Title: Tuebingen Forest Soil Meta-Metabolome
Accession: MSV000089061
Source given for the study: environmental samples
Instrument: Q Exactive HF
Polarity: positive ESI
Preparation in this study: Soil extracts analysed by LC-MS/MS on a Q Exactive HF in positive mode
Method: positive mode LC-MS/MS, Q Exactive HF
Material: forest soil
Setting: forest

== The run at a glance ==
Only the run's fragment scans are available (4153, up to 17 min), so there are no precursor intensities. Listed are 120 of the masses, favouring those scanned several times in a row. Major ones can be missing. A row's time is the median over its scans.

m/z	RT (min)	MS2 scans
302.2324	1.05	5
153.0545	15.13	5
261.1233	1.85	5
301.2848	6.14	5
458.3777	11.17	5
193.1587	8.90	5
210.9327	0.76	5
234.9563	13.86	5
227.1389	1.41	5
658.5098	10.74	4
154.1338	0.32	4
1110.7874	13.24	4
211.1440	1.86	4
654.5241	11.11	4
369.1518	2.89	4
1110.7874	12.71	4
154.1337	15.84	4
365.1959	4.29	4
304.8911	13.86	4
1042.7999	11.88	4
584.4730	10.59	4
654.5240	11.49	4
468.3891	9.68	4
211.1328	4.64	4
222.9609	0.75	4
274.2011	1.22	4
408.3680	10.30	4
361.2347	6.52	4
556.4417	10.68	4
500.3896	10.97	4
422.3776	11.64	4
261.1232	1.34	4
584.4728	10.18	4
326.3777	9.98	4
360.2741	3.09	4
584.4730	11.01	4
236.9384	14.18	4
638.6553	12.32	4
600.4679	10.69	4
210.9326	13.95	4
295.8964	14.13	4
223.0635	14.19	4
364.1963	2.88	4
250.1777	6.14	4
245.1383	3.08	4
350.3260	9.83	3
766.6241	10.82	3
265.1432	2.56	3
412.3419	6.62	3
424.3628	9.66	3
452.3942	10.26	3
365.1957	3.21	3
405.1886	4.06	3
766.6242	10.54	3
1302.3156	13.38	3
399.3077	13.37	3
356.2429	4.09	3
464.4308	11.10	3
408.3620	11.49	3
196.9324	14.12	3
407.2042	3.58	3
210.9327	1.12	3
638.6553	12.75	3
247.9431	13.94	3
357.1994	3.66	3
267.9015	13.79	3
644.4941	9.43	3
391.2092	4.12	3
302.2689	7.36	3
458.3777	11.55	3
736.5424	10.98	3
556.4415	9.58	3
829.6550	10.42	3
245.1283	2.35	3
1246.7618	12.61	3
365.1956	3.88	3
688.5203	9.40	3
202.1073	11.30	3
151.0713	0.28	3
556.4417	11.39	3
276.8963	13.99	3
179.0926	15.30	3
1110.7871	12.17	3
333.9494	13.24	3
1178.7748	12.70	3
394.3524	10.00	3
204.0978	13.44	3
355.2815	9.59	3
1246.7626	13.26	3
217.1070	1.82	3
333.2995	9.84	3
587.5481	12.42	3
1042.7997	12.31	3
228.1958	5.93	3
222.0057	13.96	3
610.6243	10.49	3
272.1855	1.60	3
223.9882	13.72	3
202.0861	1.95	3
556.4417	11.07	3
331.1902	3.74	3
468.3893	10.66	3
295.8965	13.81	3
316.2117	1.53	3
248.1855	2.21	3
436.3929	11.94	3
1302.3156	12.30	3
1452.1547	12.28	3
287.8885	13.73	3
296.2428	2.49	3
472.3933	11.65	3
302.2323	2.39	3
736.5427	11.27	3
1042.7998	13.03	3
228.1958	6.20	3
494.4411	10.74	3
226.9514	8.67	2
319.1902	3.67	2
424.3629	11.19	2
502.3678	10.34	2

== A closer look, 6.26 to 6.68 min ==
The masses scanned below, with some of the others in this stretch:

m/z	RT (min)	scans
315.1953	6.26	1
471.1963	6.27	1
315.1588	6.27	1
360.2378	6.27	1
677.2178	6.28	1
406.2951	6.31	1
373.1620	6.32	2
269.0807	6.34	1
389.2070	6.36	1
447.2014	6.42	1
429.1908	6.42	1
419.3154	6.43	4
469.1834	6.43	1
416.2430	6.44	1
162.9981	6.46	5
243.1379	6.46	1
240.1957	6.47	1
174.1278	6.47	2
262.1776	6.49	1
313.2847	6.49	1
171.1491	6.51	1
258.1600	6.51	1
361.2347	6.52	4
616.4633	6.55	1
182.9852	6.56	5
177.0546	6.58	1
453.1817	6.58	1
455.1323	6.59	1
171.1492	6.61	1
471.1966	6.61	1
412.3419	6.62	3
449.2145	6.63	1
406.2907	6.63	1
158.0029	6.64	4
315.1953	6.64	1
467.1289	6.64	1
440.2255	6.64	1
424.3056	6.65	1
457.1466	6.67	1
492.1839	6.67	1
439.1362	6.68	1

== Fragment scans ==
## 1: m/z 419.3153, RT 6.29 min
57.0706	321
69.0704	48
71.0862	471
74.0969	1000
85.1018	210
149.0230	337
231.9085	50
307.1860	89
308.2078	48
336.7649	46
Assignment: Composition C26H43O4+; not identified further. Confidence 1.00. Class: Benzene and substituted derivatives.
Peaks: m/z 57.0706 C4H9+; m/z 69.0704 C5H9+; m/z 71.0862 C5H11+; m/z 85.1018 C6H13+; m/z 149.0230 C8H5O3+

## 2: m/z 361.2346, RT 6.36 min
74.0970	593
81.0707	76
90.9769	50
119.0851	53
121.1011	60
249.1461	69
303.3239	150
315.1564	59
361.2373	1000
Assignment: Composition C20H34NaO4+; not identified further. A better scan would help confirm this.

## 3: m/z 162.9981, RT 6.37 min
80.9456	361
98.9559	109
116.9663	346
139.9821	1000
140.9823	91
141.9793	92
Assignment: Likely inorganic or metal-containing ion. Confidence 0.80.

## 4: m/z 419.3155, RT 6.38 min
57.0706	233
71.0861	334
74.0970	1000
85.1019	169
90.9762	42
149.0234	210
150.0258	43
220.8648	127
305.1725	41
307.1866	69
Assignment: C26H43O4+; most likely C26H42O4 as [M+H]+. No structure assigned. Much of the strong signal is not assigned to this ion.

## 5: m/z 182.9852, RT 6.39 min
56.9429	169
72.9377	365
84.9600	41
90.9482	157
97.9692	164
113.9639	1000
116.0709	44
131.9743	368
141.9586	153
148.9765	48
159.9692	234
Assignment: Likely inorganic or metal-containing ion. Confidence 0.80.

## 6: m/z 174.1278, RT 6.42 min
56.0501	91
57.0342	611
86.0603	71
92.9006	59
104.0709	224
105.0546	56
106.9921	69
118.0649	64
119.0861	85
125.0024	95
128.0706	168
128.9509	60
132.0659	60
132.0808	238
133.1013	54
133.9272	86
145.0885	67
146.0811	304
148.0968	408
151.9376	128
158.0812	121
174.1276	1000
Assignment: Tentative composition C12H16N+. Much of the strong signal is not assigned to this ion.

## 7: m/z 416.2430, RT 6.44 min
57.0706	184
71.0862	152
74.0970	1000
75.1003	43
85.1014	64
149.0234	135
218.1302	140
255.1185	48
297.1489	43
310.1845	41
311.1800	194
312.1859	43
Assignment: Tentative composition C24H34NO5+. Another ion of the same compound would help confirm this. Confidence 0.84.
Peaks: m/z 57.0706 C4H9+; m/z 71.0862 C5H11+; m/z 85.1014 C6H13+; m/z 149.0234 C8H5O3+; m/z 218.1302 C14H18O2+•; m/z 297.1489 C19H21O3+

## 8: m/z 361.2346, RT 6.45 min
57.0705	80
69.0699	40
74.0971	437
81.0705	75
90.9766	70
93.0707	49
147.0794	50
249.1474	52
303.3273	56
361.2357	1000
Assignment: Tentative composition C20H34NaO4+. A better scan would help confirm this.

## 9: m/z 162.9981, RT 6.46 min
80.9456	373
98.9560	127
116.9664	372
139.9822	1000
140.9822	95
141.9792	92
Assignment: Likely inorganic or metal-containing ion. Confidence 0.80.

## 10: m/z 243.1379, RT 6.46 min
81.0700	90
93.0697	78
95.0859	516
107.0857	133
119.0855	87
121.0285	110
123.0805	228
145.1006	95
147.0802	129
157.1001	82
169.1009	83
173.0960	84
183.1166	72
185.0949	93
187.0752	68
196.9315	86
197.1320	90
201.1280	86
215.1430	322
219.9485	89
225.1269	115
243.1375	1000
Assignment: Composition C16H19O2+; not identified further. Confidence 0.99.
Peaks: m/z 81.0700 C6H9+; m/z 93.0697 C7H9+; m/z 95.0859 C7H11+; m/z 107.0857 C8H11+; m/z 119.0855 C9H11+; m/z 121.0285 C7H5O2+; m/z 123.0805 C8H11O+; m/z 145.1006 C11H13+; m/z 147.0802 C10H11O+; m/z 169.1009 C13H13+; m/z 173.0960 C12H13O+; m/z 183.1166 C14H15+; m/z 187.0752 C12H11O2+; m/z 197.1320 C15H17+; m/z 201.1280 C14H17O+; m/z 215.1430 C15H19O+; m/z 243.1375 precursor

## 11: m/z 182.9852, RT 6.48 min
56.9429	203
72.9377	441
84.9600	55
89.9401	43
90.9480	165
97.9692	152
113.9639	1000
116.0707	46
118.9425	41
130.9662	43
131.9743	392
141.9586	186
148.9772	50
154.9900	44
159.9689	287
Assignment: Likely inorganic or metal-containing ion. Confidence 0.80.

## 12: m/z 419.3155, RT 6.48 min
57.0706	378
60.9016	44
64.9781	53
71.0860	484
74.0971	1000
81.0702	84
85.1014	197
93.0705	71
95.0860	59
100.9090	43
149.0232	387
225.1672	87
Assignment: C26H43O4+; most likely C26H42O4 as [M+H]+. No structure assigned. Confidence 0.98. Class: Benzene and substituted derivatives.
Peaks: m/z 57.0706 C4H9+; m/z 71.0860 C5H11+; m/z 81.0702 C6H9+; m/z 85.1014 C6H13+; m/z 93.0705 C7H9+; m/z 95.0860 C7H11+; m/z 149.0232 C8H5O3+

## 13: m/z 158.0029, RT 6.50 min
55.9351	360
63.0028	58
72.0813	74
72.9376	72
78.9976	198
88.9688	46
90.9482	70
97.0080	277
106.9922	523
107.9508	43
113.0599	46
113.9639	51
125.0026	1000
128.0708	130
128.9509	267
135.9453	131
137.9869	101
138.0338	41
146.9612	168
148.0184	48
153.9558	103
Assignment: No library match. No formula scored well.

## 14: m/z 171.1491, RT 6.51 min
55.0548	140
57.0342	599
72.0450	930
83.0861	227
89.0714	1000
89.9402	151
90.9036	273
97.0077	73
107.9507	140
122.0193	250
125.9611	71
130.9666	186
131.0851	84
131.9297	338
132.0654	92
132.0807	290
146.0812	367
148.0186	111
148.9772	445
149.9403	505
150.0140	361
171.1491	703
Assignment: C9H19N2O+; most likely C9H18N2O as [M+H]+. No structure assigned.

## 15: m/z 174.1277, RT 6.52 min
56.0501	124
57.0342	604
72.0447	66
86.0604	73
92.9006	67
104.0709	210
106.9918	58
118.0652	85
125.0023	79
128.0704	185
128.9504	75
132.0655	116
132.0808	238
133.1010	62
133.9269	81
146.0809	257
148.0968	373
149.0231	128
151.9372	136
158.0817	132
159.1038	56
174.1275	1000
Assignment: Tentative composition C12H16N+. Much of the strong signal is not assigned to this ion.

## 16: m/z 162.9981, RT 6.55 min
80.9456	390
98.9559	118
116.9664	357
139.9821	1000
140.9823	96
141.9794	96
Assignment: Likely inorganic or metal-containing ion. Confidence 0.80.

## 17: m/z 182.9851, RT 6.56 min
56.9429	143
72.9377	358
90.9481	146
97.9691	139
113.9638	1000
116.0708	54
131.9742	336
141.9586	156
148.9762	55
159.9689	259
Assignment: Likely inorganic or metal-containing ion. Confidence 0.80.

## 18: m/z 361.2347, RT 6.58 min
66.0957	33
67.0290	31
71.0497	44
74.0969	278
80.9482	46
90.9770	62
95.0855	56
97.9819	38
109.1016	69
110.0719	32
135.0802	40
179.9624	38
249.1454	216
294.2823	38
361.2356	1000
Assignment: Composition C20H34NaO4+; not identified further. A better scan would help confirm this.

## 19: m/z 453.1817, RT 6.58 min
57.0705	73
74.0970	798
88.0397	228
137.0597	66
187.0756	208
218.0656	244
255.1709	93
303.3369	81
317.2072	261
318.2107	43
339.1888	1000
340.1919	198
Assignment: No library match. Candidate ion formulas, none certain: C16H29N4O11+, score 0.11. Small ions: 88.0397 C3H6NO2+, 74.0970 C4H12N+.

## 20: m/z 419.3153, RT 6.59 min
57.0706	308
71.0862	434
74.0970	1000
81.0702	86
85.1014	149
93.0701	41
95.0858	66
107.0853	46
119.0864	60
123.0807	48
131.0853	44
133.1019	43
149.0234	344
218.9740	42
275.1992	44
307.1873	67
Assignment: C26H43O4+; most likely C26H42O4 as [M+H]+. No structure assigned. Confidence 0.98. Class: Benzene and substituted derivatives.
Peaks: m/z 57.0706 C4H9+; m/z 71.0862 C5H11+; m/z 81.0702 C6H9+; m/z 85.1014 C6H13+; m/z 93.0701 C7H9+; m/z 95.0858 C7H11+; m/z 107.0853 C8H11+; m/z 119.0864 C9H11+; m/z 123.0807 C8H11O+; m/z 131.0853 C10H11+; m/z 133.1019 C10H13+; m/z 149.0234 C8H5O3+

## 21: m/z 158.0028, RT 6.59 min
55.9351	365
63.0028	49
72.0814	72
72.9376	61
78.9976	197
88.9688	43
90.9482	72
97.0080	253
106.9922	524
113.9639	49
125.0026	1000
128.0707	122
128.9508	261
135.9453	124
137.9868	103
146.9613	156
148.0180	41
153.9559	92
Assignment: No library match. No formula scored well.

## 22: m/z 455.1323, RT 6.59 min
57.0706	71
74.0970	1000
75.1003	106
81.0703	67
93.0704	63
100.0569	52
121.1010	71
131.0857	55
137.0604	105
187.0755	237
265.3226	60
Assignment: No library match. Candidate ion formulas, none certain: C16H27N2O11S+, score 0.69. If C16H27N2O11S+: fragment formulas: 187.0755 C12H11O2+, 137.0604 C8H9O2+, 131.0857 C10H11+, 121.1010 C9H13+, 93.0704 C7H9+, 81.0703 C6H9+, 74.0970 C4H12N+, 57.0706 C4H9+.

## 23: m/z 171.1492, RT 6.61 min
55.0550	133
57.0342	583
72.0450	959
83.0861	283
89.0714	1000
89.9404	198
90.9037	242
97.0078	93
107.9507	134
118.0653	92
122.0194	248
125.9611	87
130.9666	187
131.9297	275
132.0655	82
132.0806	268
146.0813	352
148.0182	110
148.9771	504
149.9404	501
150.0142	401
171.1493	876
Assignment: C9H19N2O+; most likely C9H18N2O as [M+H]+. No structure assigned.

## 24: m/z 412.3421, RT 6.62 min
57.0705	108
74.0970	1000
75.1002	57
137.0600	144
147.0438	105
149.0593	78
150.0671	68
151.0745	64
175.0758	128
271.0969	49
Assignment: Composition C24H46NO4+; not identified further. A better scan would help confirm this. Confidence 0.94.
Peaks: m/z 57.0705 C4H9+; m/z 137.0600 C8H9O2+; m/z 147.0438 C9H7O2+; m/z 149.0593 C9H9O2+; m/z 175.0758 C11H11O2+

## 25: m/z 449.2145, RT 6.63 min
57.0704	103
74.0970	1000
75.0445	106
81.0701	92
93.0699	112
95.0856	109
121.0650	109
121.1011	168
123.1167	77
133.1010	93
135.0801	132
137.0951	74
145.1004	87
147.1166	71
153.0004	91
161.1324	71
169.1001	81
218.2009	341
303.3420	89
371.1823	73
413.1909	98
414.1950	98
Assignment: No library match. No formula scored well. Small ions: 123.1167 C9H15+, 121.1011 C9H13+, 121.0650 C8H9O+, 95.0856 C7H11+, 93.0699 C7H9+, 81.0701 C6H9+, 75.0445 C3H7O2+, 74.0970 C4H12N+, 57.0704 C4H9+.

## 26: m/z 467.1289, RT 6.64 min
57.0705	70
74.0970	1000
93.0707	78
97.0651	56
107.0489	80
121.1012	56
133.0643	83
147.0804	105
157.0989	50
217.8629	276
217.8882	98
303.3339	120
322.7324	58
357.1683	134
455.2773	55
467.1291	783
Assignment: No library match. No formula scored well. Small ions: 147.0804 C10H11O+, 121.1012 C9H13+, 97.0651 C6H9O+, 74.0970 C4H12N+, 57.0705 C4H9+.

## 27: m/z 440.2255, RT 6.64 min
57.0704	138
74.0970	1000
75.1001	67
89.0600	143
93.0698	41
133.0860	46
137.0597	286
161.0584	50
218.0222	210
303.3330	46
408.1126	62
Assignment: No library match. No formula scored well. Small ions: 89.0600 C4H9O2+, 74.0970 C4H12N+, 57.0704 C4H9+.

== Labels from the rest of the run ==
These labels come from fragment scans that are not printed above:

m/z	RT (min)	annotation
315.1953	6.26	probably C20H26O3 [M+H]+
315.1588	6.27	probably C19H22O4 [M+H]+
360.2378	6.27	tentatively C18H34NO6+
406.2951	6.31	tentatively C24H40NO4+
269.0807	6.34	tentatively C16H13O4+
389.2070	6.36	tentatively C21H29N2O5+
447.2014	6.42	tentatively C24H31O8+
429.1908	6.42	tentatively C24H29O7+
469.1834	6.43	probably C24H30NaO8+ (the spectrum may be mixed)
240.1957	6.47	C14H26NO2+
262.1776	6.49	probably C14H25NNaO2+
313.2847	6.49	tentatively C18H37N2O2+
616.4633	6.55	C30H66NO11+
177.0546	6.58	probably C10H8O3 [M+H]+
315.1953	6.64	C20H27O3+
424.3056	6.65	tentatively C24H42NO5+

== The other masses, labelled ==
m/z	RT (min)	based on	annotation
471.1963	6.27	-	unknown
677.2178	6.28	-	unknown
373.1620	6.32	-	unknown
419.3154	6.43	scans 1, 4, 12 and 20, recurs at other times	probably C26H42O4 [M+H]+ (the spectrum may be mixed) (perhaps background, or a peak's tail)
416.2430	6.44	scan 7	tentatively C24H34NO5+
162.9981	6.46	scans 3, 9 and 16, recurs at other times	probably an inorganic or metal-containing ion (perhaps background, or a peak's tail)
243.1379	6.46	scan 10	C16H19O2+
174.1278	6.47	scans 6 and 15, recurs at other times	tentatively C12H16N+ (the spectrum may be mixed) (perhaps background, or a peak's tail)
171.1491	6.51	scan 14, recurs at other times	probably C9H18N2O [M+H]+ (perhaps background, or a peak's tail)
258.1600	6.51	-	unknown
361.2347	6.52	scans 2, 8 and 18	probably C20H34NaO4+
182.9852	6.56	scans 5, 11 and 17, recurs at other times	probably an inorganic or metal-containing ion (perhaps background, or a peak's tail)
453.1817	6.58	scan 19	unknown
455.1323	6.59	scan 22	unknown
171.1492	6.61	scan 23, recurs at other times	probably C9H18N2O [M+H]+ (perhaps background, or a peak's tail)
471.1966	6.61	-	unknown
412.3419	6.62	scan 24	probably C24H46NO4+
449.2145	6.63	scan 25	unknown
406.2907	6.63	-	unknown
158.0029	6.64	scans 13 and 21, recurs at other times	unknown (perhaps background, or a peak's tail)
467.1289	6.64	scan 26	unknown
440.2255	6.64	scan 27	unknown
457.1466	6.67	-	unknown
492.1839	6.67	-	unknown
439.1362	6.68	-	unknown